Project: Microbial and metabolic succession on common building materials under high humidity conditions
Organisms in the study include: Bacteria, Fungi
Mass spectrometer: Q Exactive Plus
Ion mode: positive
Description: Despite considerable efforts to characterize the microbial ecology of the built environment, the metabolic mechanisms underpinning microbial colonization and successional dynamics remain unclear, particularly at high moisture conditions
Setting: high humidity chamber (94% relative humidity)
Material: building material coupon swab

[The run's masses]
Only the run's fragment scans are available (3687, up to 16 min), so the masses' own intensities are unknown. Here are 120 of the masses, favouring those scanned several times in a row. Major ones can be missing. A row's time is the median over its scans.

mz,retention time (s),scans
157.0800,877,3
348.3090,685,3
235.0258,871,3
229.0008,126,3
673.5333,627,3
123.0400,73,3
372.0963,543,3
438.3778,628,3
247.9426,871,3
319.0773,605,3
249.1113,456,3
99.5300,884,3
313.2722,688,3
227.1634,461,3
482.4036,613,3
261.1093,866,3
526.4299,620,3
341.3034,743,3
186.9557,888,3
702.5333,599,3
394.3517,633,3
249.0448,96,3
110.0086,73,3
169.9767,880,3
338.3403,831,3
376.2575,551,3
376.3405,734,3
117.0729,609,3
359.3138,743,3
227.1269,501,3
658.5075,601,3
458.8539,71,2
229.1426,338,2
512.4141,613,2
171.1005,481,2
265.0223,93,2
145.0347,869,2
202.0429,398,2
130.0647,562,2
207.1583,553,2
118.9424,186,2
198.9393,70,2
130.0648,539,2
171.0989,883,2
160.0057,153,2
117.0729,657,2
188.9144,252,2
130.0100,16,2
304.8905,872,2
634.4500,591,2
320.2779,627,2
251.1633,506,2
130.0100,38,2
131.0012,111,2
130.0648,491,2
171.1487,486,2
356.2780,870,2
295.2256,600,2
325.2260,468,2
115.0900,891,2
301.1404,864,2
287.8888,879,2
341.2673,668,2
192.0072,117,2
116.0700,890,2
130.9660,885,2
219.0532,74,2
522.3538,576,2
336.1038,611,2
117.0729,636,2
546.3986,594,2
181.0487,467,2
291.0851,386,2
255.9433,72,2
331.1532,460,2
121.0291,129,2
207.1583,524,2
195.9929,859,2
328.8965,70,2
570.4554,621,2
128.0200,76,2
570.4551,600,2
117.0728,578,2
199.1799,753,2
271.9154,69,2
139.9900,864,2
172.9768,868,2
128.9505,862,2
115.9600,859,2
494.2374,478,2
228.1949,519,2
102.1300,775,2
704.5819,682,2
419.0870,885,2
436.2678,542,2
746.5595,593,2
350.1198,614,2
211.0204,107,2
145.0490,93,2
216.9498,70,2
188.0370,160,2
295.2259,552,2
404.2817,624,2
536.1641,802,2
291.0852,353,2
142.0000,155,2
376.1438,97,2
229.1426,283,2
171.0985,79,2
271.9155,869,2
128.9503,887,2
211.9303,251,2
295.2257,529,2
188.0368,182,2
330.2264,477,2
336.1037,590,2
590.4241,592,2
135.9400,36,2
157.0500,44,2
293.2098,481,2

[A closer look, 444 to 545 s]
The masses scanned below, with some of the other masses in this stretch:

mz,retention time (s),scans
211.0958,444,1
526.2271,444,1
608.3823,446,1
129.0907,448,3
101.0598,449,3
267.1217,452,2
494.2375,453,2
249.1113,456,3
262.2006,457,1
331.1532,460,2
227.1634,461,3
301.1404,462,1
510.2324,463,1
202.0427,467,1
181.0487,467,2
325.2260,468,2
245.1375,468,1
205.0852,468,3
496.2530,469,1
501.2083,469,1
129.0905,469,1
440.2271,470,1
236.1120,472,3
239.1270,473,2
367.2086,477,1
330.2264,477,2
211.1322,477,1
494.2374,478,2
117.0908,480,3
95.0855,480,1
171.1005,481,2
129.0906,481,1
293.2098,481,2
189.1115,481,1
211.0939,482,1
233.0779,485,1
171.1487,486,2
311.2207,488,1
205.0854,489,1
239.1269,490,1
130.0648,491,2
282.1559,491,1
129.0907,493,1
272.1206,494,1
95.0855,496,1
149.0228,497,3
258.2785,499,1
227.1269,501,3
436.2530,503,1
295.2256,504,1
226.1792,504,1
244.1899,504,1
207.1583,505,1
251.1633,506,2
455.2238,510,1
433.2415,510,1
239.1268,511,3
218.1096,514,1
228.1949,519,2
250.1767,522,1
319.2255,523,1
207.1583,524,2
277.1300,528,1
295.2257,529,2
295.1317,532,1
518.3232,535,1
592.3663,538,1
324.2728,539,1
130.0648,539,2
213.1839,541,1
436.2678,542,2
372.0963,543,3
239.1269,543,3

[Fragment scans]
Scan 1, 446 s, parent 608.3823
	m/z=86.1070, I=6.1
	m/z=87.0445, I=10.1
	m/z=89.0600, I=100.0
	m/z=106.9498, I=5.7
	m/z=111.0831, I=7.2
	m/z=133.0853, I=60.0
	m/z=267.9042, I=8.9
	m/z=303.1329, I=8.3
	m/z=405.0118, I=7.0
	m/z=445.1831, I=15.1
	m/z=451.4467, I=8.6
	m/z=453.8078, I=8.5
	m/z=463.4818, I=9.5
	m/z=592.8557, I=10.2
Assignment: [M+NH4]+ of C26H54O14, probably HO-PEG13-OH, OCCOCCOCCOCCOCCOCCOCCOCCOCCOCCOCCOCCOCCO.
Annotated peaks:
- 133.0853: C6H13O3+ (piece *CCOCCOCCO)
- 89.0600: C4H9O2+ (piece *CCOCCO)
- 87.0445: C4H7O2+
Chance of each structure for C26H54O14 [M+NH4]+:
- HO-PEG13-OH, OCCOCCOCCOCCOCCOCCOCCOCCOCCOCCOCCOCCOCCO: 0.75
- something else: 0.25

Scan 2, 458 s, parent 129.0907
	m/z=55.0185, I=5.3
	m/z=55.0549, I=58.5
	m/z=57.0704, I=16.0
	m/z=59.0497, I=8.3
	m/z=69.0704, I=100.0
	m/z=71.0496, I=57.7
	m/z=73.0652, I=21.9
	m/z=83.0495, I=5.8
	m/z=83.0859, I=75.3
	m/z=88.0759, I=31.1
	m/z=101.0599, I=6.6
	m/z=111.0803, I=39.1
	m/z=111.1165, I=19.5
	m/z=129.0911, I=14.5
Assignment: Ion C7H13O2+, likely [M+H]+ of C7H12O2; structure open.
Annotated peaks:
- 129.0911: C7H13O2+ (precursor)
- 111.0803: C7H11O+
- 101.0599: C5H9O2+
- 83.0859: C6H11+
- 83.0495: C5H7O+
- 73.0652: C4H9O+
- 71.0496: C4H7O+
- 69.0704: C5H9+
- 59.0497: C3H7O+
- 57.0704: C4H9+
- 55.0549: C4H7+
- 55.0185: C3H3O+

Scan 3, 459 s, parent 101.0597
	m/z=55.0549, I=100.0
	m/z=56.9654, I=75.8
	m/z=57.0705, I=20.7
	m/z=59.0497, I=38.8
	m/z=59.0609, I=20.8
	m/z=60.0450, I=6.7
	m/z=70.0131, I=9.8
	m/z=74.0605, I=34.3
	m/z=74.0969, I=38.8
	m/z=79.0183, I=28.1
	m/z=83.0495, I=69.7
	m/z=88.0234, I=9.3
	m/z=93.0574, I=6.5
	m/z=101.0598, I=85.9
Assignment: The ion is C5H9O2+. May be an in-source fragment.
Annotated peaks:
- 101.0598: C5H9O2+ (precursor)
- 83.0495: C5H7O+
- 59.0497: C3H7O+
- 57.0705: C4H9+
- 55.0549: C4H7+

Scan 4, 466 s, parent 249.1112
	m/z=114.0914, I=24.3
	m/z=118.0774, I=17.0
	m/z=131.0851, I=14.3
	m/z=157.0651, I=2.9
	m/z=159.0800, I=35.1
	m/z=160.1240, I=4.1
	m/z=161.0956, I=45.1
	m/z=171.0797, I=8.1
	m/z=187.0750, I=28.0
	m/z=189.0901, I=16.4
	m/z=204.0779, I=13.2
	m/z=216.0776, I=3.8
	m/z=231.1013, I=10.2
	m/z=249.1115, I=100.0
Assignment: The ion is C14H17O4+.
Annotated peaks:
- 249.1115: C14H17O4+ (precursor)
- 231.1013: C14H15O3+
- 204.0779: C12H12O3+•
- 189.0901: C12H13O2+
- 187.0750: C12H11O2+
- 171.0797: C12H11O+
- 161.0956: C11H13O+
- 159.0800: C11H11O+
- 157.0651: C11H9O+
- 131.0851: C10H11+
- 118.0774: C9H10+•

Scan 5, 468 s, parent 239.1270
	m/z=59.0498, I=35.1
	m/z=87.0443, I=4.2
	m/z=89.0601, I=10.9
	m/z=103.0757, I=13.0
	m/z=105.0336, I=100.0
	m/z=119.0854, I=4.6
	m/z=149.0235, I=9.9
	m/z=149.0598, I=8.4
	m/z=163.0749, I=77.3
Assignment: Ion C13H19O4+, likely [M+H]+ of C13H18O4; structure open.
Annotated peaks:
- 163.0749: C10H11O2+
- 149.0598: C9H9O2+
- 119.0854: C9H11+
- 105.0336: C7H5O+
- 103.0757: C5H11O2+
- 89.0601: C4H9O2+
- 87.0443: C4H7O2+
- 59.0498: C3H7O+
Chance of each structure for C13H18O4 [M+H]+:
- 2-[2-(2-methoxyethoxy)ethoxy]-1-phenylethanone, COCCOCCOCC(=O)c1ccccc1: 0.14
- 1-(2-hydroxypropoxy)propan-2-yl benzoate, CC(O)COCC(C)OC(=O)c1ccccc1: 0.09
- something else: 0.77

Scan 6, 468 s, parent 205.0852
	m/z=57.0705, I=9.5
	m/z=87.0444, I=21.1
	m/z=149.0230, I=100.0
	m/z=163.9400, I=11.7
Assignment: The ion is C12H13O3+.
Annotated peaks:
- 149.0230: C8H5O3+
- 87.0444: C4H7O2+
- 57.0705: C4H9+

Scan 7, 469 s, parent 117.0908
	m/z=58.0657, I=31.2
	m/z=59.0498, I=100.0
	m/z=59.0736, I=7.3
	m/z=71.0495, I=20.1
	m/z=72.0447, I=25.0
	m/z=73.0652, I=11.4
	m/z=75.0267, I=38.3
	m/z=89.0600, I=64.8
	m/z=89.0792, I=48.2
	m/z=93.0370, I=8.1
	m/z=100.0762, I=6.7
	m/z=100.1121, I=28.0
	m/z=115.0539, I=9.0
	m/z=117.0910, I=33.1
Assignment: The ion is C6H13O2+. May be an in-source fragment.
Annotated peaks:
- 117.0910: C6H13O2+ (precursor)
- 89.0600: C4H9O2+
- 73.0652: C4H9O+
- 71.0495: C4H7O+
- 59.0498: C3H7O+

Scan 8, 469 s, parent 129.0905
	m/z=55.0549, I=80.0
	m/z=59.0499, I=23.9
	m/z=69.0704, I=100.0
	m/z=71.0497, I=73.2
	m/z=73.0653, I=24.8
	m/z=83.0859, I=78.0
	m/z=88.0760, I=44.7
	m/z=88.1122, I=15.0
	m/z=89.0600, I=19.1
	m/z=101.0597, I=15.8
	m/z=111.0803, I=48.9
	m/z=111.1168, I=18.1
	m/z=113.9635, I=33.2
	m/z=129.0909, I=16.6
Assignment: Ion C7H13O2+, likely [M+H]+ of C7H12O2; structure open.
Annotated peaks:
- 129.0909: C7H13O2+ (precursor)
- 111.0803: C7H11O+
- 101.0597: C5H9O2+
- 83.0859: C6H11+
- 73.0653: C4H9O+
- 71.0497: C4H7O+
- 69.0704: C5H9+
- 59.0499: C3H7O+
- 55.0549: C4H7+

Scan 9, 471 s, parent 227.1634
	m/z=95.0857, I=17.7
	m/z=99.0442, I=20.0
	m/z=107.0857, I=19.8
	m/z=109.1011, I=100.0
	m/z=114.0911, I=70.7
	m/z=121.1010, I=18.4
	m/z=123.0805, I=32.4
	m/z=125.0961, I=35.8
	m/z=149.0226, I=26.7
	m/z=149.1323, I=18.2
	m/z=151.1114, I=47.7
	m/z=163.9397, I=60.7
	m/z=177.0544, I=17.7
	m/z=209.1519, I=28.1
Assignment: Ion C13H23O3+, likely [M+H]+ of C13H22O3; structure open.
Annotated peaks:
- 209.1519: C13H21O2+
- 151.1114: C10H15O+
- 149.1323: C11H17+
- 125.0961: C8H13O+
- 123.0805: C8H11O+
- 121.1010: C9H13+
- 109.1011: C8H13+
- 107.0857: C8H11+
- 99.0442: C5H7O2+
- 95.0857: C7H11+

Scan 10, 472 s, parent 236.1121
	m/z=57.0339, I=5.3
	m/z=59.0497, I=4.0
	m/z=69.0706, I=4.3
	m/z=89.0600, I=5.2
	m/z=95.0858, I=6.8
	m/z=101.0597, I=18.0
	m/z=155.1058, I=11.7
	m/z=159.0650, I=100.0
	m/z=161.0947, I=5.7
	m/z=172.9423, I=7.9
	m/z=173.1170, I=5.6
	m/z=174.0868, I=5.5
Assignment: Ion C9H18NO6+, likely [M+NH4]+ of C9H14O6; structure open.
Annotated peaks:
- 159.0650: C7H11O4+
- 101.0597: C5H9O2+
- 95.0858: C7H11+
- 89.0600: C4H9O2+
- 69.0706: C5H9+
- 59.0497: C3H7O+
- 57.0339: C3H5O+

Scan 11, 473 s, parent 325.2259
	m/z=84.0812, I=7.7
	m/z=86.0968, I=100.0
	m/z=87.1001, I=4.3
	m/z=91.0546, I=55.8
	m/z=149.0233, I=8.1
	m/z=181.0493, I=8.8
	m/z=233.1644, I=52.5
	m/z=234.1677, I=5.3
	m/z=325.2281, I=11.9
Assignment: The ion is C21H29N2O+. Class: Carboxylic acids and derivatives.
Annotated peaks:
- 325.2281: C21H29N2O+ (precursor)
- 233.1644: C14H21N2O+
- 91.0546: C7H7+
- 86.0968: C5H12N+
- 84.0812: C5H10N+

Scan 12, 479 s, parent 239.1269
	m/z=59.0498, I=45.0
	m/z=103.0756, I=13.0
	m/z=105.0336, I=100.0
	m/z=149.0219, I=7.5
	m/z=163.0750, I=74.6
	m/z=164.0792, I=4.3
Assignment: Ion C13H19O4+, likely [M+H]+ of C13H18O4; structure open.
Annotated peaks:
- 163.0750: C10H11O2+
- 105.0336: C7H5O+
- 103.0756: C5H11O2+
- 59.0498: C3H7O+
Chance of each structure for C13H18O4 [M+H]+:
- 2-[2-(2-methoxyethoxy)ethoxy]-1-phenylethanone, COCCOCCOCC(=O)c1ccccc1: 0.14
- 1-(2-hydroxypropoxy)propan-2-yl benzoate, CC(O)COCC(C)OC(=O)c1ccccc1: 0.09
- something else: 0.77

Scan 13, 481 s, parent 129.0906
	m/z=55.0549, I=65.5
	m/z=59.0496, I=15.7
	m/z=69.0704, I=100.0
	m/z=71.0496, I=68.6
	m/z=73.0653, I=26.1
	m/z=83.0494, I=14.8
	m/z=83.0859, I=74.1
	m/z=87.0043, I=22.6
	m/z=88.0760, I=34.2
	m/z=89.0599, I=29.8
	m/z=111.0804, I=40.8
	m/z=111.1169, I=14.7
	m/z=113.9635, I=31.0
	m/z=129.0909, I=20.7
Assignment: Ion C7H13O2+, likely [M+H]+ of C7H12O2; structure open.
Annotated peaks:
- 129.0909: C7H13O2+ (precursor)
- 111.0804: C7H11O+
- 83.0859: C6H11+
- 83.0494: C5H7O+
- 73.0653: C4H9O+
- 71.0496: C4H7O+
- 69.0704: C5H9+
- 59.0496: C3H7O+
- 55.0549: C4H7+

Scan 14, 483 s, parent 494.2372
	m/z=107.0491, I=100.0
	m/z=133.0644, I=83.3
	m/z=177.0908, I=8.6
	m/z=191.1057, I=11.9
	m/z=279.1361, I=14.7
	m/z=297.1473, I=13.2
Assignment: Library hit: 1,7-bis(4-hydroxyphenyl)-5-[(2R,3R,4S,5S,6R)-3,4,5-trihydroxy-6-(hydroxymethyl)oxan-2-yl]oxyheptan-3-one; C25H32O9; [M+NH4]+; c1cc(O)ccc1CCC(=O)CC(CCc1ccc(O)cc1)OC1OC(CO)C(O)C(O)C1O. A positional isomer or stereoisomer could give the same spectrum.
Annotated peaks:
- 297.1473: C19H21O3+
- 191.1057: C12H15O2+
- 177.0908: C11H13O2+
- 133.0644: C9H9O+
- 107.0491: C7H7O+

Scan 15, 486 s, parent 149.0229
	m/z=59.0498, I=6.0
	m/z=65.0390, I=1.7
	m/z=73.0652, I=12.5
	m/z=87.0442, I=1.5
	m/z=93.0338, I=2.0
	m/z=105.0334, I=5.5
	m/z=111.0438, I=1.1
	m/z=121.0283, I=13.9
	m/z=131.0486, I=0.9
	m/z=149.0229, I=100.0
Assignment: The ion is C8H5O3+.
Annotated peaks:
- 149.0229: C8H5O3+ (precursor)
- 121.0283: C7H5O2+
- 105.0334: C7H5O+
- 93.0338: C6H5O+
- 65.0390: C5H5+

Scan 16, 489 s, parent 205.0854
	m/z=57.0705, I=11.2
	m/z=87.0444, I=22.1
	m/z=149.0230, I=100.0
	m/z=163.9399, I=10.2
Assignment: The ion is C12H13O3+.
Annotated peaks:
- 149.0230: C8H5O3+
- 87.0444: C4H7O2+
- 57.0705: C4H9+

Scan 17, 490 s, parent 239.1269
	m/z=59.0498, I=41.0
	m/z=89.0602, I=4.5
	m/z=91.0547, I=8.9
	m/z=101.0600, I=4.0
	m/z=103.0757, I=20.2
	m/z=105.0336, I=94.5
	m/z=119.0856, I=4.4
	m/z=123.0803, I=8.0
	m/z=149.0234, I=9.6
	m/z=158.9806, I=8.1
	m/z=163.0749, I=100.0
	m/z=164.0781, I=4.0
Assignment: Ion C13H19O4+, likely [M+H]+ of C13H18O4; structure open.
Annotated peaks:
- 163.0749: C10H11O2+
- 123.0803: C8H11O+
- 119.0856: C9H11+
- 105.0336: C7H5O+
- 103.0757: C5H11O2+
- 101.0600: C5H9O2+
- 91.0547: C7H7+
- 89.0602: C4H9O2+
- 59.0498: C3H7O+
Chance of each structure for C13H18O4 [M+H]+:
- 2-[2-(2-methoxyethoxy)ethoxy]-1-phenylethanone, COCCOCCOCC(=O)c1ccccc1: 0.14
- 1-(2-hydroxypropoxy)propan-2-yl benzoate, CC(O)COCC(C)OC(=O)c1ccccc1: 0.09
- something else: 0.77

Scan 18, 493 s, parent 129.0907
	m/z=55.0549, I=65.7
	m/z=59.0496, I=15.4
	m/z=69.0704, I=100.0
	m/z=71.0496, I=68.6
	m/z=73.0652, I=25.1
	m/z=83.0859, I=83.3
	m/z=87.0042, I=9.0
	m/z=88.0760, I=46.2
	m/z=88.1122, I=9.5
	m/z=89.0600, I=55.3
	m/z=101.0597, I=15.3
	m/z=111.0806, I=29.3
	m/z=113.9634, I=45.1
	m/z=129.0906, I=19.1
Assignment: Ion C7H13O2+, likely [M+H]+ of C7H12O2; structure open.
Annotated peaks:
- 129.0906: C7H13O2+ (precursor)
- 111.0806: C7H11O+
- 101.0597: C5H9O2+
- 83.0859: C6H11+
- 73.0652: C4H9O+
- 71.0496: C4H7O+
- 69.0704: C5H9+
- 59.0496: C3H7O+
- 55.0549: C4H7+

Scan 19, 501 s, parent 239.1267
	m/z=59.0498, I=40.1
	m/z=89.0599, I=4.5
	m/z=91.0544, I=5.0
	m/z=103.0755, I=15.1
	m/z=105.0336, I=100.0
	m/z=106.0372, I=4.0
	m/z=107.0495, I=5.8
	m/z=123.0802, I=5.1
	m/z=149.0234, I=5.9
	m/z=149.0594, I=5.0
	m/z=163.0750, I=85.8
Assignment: Ion C13H19O4+, likely [M+H]+ of C13H18O4; structure open.
Annotated peaks:
- 163.0750: C10H11O2+
- 149.0594: C9H9O2+
- 123.0802: C8H11O+
- 107.0495: C7H7O+
- 105.0336: C7H5O+
- 103.0755: C5H11O2+
- 91.0544: C7H7+
- 89.0599: C4H9O2+
- 59.0498: C3H7O+
Chance of each structure for C13H18O4 [M+H]+:
- 2-[2-(2-methoxyethoxy)ethoxy]-1-phenylethanone, COCCOCCOCC(=O)c1ccccc1: 0.14
- 1-(2-hydroxypropoxy)propan-2-yl benzoate, CC(O)COCC(C)OC(=O)c1ccccc1: 0.09
- something else: 0.77

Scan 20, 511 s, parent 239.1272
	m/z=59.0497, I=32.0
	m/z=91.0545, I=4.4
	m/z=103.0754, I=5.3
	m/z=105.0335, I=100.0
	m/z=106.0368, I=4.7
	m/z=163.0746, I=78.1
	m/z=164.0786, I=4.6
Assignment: Ion C13H19O4+, likely [M+H]+ of C13H18O4; structure open.
Annotated peaks:
- 163.0746: C10H11O2+
- 105.0335: C7H5O+
- 103.0754: C5H11O2+
- 91.0545: C7H7+
- 59.0497: C3H7O+
Chance of each structure for C13H18O4 [M+H]+:
- 2-[2-(2-methoxyethoxy)ethoxy]-1-phenylethanone, COCCOCCOCC(=O)c1ccccc1: 0.14
- 1-(2-hydroxypropoxy)propan-2-yl benzoate, CC(O)COCC(C)OC(=O)c1ccccc1: 0.09
- something else: 0.77

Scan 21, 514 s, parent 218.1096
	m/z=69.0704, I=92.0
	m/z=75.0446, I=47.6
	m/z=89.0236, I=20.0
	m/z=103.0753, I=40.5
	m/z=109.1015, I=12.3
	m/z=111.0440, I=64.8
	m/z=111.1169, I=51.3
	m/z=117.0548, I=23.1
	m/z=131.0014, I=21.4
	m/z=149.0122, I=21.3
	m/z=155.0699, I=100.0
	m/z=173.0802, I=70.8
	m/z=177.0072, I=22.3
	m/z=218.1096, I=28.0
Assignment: Ion C10H17O5+, likely [M+H]+ of C10H16O5; structure open. What was isolated is the M+1 isotope of that ion.

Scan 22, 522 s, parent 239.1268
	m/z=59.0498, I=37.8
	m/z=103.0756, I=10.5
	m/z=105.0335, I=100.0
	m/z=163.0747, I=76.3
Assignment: Ion C13H19O4+, likely [M+H]+ of C13H18O4; structure open.
Annotated peaks:
- 163.0747: C10H11O2+
- 105.0335: C7H5O+
- 103.0756: C5H11O2+
- 59.0498: C3H7O+
Chance of each structure for C13H18O4 [M+H]+:
- 2-[2-(2-methoxyethoxy)ethoxy]-1-phenylethanone, COCCOCCOCC(=O)c1ccccc1: 0.14
- 1-(2-hydroxypropoxy)propan-2-yl benzoate, CC(O)COCC(C)OC(=O)c1ccccc1: 0.09
- something else: 0.77

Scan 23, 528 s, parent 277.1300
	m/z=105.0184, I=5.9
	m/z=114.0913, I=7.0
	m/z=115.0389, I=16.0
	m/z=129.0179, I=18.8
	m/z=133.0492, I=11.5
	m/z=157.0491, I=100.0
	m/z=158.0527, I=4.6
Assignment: [M+H]+ of C12H20O7: Triethyl citrate, CCOC(=O)CC(O)(CC(=O)OCC)C(=O)OCC.
Annotated peaks:
- 157.0491: C7H9O4+
- 133.0492: C5H9O4+
- 129.0179: C5H5O4+
- 115.0389: C5H7O3+
- 105.0184: C3H5O4+
Chance of each structure for C12H20O7 [M+H]+:
- Triethyl citrate, CCOC(=O)CC(O)(CC(=O)OCC)C(=O)OCC: 0.94
- something else: 0.06

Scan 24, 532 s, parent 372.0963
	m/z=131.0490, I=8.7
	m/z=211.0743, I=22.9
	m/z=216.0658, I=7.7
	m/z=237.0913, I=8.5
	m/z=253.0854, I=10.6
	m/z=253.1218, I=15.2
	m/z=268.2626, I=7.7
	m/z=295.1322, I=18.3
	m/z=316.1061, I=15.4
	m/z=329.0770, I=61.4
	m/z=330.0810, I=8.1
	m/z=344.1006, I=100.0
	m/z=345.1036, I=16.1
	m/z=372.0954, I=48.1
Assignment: Ion C21H14N3O4+, likely [M+H]+ of C21H13N3O4; structure open.
Annotated peaks:
- 372.0954: C21H14N3O4+ (precursor)
- 344.1006: C20H14N3O3+
- 329.0770: C19H11N3O3+•
- 316.1061: C19H14N3O2+
- 131.0490: C9H7O+
Chance of each structure for C21H13N3O4 [M+H]+:
- CN1C(=O)C2(c3ccccc31)c1c(c3ccccc3oc1=O)OC(=N)C2C#N: 0.09
- Cc1cccc2c1NC(=O)C21C(C#N)=C(N)Oc2c1c(=O)oc1ccccc21: 0.07
- something else: 0.84

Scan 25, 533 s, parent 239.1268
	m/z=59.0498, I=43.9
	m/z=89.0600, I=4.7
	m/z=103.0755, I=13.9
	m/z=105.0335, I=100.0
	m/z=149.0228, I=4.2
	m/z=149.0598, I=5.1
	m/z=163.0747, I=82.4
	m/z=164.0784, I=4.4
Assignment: Ion C13H19O4+, likely [M+H]+ of C13H18O4; structure open.
Annotated peaks:
- 163.0747: C10H11O2+
- 149.0598: C9H9O2+
- 105.0335: C7H5O+
- 103.0755: C5H11O2+
- 89.0600: C4H9O2+
- 59.0498: C3H7O+
Chance of each structure for C13H18O4 [M+H]+:
- 2-[2-(2-methoxyethoxy)ethoxy]-1-phenylethanone, COCCOCCOCC(=O)c1ccccc1: 0.14
- 1-(2-hydroxypropoxy)propan-2-yl benzoate, CC(O)COCC(C)OC(=O)c1ccccc1: 0.09
- something else: 0.77

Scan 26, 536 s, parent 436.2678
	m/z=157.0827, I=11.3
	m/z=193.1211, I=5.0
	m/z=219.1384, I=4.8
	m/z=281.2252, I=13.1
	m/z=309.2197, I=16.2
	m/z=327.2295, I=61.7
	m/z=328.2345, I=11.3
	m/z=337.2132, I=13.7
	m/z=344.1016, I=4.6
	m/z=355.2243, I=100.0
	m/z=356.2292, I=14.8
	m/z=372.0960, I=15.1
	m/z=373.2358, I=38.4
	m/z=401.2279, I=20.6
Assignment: Ion C24H38NO6+, likely [M+NH4]+ of C24H34O6; structure open.
Annotated peaks:
- 373.2358: C23H33O4+
- 355.2243: C23H31O3+
- 337.2132: C23H29O2+
- 327.2295: C22H31O2+
- 309.2197: C22H29O+
- 281.2252: C21H29+
- 219.1384: C14H19O2+
- 193.1211: C12H17O2+
Chance of each structure for C24H34O6 [M+NH4]+:
- CC(C)C1=CC23CCC4C(C)(C(=O)O)CCCC4(C)C2CC1C(C(=O)O)C3C(=O)O: 0.41
- CC(C)C1=CC23CCC4C(C)(C(=O)O)CCCC4(C)C2CC1C(OC=O)C3C(=O)O: 0.11
- CC(C)C12C=C3C(CC4C(C)(C(=O)O)CCCC4(C)C3CC1)C(C(=O)O)C2C(=O)O: 0.07
- CC(C)C1=CC23CCC4C(C)(C(=O)O)CCCC4(C)C2CC1C(OC=O)C3OC=O: 0.04
- O=C(O)C1(CCCCCc2cc(O)c(O)cc2CCCCCC2(C(=O)O)CC2)CC1: 0.03
- something else: 0.34

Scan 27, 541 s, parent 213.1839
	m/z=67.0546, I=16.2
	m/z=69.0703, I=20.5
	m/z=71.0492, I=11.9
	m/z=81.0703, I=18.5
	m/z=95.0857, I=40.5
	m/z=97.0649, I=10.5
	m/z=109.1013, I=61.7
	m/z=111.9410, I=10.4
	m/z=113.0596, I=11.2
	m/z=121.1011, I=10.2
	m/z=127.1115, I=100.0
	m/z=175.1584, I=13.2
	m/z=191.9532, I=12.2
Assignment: Ion C13H25O2+, likely [M+H]+ of C13H24O2; structure open.
Annotated peaks:
- 127.1115: C8H15O+
- 113.0596: C6H9O2+
- 109.1013: C8H13+
- 97.0649: C6H9O+
- 95.0857: C7H11+
- 81.0703: C6H9+
- 71.0492: C4H7O+
- 69.0703: C5H9+
- 67.0546: C5H7+

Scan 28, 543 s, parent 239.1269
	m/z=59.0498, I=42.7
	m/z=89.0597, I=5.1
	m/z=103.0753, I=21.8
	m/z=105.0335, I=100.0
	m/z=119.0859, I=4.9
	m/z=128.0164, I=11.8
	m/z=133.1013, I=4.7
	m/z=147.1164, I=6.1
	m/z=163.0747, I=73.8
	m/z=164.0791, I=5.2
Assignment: Ion C13H19O4+, likely [M+H]+ of C13H18O4; structure open.
Annotated peaks:
- 163.0747: C10H11O2+
- 147.1164: C11H15+
- 133.1013: C10H13+
- 119.0859: C9H11+
- 105.0335: C7H5O+
- 103.0753: C5H11O2+
- 89.0597: C4H9O2+
- 59.0498: C3H7O+
Chance of each structure for C13H18O4 [M+H]+:
- 2-[2-(2-methoxyethoxy)ethoxy]-1-phenylethanone, COCCOCCOCC(=O)c1ccccc1: 0.14
- 1-(2-hydroxypropoxy)propan-2-yl benzoate, CC(O)COCC(C)OC(=O)c1ccccc1: 0.09
- something else: 0.77

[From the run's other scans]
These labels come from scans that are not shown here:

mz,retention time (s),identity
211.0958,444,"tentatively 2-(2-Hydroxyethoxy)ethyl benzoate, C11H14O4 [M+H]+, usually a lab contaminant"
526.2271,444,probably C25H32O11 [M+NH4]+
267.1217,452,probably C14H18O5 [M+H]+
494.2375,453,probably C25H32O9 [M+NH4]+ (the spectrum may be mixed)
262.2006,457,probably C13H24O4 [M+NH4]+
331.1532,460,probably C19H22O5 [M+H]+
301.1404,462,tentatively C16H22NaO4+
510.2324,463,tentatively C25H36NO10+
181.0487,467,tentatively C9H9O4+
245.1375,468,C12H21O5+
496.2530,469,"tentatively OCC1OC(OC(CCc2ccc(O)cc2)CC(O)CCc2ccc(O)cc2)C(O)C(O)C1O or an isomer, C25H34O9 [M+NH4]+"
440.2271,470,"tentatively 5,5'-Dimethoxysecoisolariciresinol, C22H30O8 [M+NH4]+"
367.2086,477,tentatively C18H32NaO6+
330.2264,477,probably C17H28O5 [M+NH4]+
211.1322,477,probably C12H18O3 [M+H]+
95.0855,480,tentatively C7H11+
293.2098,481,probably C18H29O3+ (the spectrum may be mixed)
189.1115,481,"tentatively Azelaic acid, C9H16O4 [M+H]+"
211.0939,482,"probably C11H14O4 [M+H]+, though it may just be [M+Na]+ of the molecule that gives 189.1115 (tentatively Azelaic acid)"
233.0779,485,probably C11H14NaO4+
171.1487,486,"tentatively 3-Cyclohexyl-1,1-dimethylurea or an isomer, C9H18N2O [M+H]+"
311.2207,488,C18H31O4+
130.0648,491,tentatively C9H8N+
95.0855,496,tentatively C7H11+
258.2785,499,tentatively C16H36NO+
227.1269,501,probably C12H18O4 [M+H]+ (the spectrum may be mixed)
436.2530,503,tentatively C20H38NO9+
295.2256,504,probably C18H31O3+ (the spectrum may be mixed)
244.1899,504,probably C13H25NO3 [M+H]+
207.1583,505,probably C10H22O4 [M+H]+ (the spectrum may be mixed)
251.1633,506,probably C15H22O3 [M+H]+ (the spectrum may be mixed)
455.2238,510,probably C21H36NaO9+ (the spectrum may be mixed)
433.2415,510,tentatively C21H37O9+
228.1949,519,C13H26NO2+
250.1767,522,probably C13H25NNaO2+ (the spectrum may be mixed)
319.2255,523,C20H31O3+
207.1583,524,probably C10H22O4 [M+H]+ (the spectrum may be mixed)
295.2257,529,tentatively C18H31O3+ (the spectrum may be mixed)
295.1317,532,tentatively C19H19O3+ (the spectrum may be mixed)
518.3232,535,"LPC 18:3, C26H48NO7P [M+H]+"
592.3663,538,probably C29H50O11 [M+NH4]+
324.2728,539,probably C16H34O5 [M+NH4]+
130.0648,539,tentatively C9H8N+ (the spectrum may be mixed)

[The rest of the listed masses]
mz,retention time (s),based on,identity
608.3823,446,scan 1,"likely HO-PEG13-OH, C26H54O14 [M+NH4]+, usually a lab contaminant"
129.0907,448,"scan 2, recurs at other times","probably C7H12O2 [M+H]+ (perhaps background, or a peak's tail)"
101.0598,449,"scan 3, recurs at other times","C5H9O2+ (perhaps background, or a peak's tail)"
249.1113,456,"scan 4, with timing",probably [M+H-H2O]+ of the molecule that gives 267.1217 (C14H18O5)
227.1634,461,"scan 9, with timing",probably [M+H-H2O]+ of the molecule that gives 262.2006 (C13H24O4)
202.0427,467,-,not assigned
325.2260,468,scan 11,C21H29N2O+
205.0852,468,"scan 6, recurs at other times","C12H13O3+ (perhaps background, or a peak's tail)"
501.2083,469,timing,probably [M+Na]+ of the molecule that gives 496.2530 (C25H34O9)
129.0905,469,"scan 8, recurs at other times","probably C7H12O2 [M+H]+ (perhaps background, or a peak's tail)"
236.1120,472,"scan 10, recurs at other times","probably C9H14O6 [M+NH4]+ (perhaps background, or a peak's tail)"
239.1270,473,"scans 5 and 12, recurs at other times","probably C13H18O4 [M+H]+ (perhaps background, or a peak's tail)"
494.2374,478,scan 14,"putatively 1,7-bis(4-hydroxyphenyl)-5-[(2R,3R,4S,5S,6R)-3,4,5-trihydroxy-6-(hydroxymethyl)oxan-2-yl]oxyheptan-3-one or an isomer, C25H32O9 [M+NH4]+"
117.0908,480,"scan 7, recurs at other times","C6H13O2+ (perhaps background, or a peak's tail)"
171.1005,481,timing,probably [M+H-H2O]+ of the molecule that gives 189.1115 (tentatively Azelaic acid)
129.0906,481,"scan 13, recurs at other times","probably C7H12O2 [M+H]+ (perhaps background, or a peak's tail)"
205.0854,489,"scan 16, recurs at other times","C12H13O3+ (perhaps background, or a peak's tail)"
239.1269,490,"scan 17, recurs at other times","probably C13H18O4 [M+H]+ (perhaps background, or a peak's tail)"
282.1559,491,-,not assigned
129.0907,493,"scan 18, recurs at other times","probably C7H12O2 [M+H]+ (perhaps background, or a peak's tail)"
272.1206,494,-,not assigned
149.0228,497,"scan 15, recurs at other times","C8H5O3+ (perhaps background, or a peak's tail)"
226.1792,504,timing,probably [M+H-H2O]+ of the molecule that gives 244.1899 (C13H25NO3)
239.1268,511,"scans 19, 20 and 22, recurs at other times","probably C13H18O4 [M+H]+ (perhaps background, or a peak's tail)"
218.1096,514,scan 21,perhaps an isotope peak of C10H17O5+
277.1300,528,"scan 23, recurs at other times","Triethyl citrate, C12H20O7 [M+H]+, usually a lab contaminant (perhaps background, or a peak's tail)"
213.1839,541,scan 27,probably C13H24O2 [M+H]+
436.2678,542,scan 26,probably C24H34O6 [M+NH4]+
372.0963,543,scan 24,probably C21H13N3O4 [M+H]+
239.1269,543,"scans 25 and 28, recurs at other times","probably C13H18O4 [M+H]+ (perhaps background, or a peak's tail)"

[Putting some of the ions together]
- At 452 s, 2 masses probably come from one molecule, C14H18O5: 267.1217 [M+H]+ and 249.1113 [M+H-H2O]+.
- At 457 s, 2 masses probably come from one molecule, C13H24O4: 262.2006 [M+NH4]+ and 227.1634 [M+H-H2O]+.
- At 469 s, 2 masses probably come from one molecule, tentatively OCC1OC(OC(CCc2ccc(O)cc2)CC(O)CCc2ccc(O)cc2)C(O)C(O)C1O or an isomer (C25H34O9): 496.2530 [M+NH4]+ and 501.2083 [M+Na]+.
- At 481 s, 2 masses probably come from one molecule, tentatively Azelaic acid (C9H16O4): 189.1115 [M+H]+ and 171.1005 [M+H-H2O]+.
- At 504 s, 2 masses probably come from one molecule, C13H25NO3: 244.1899 [M+H]+ and 226.1792 [M+H-H2O]+.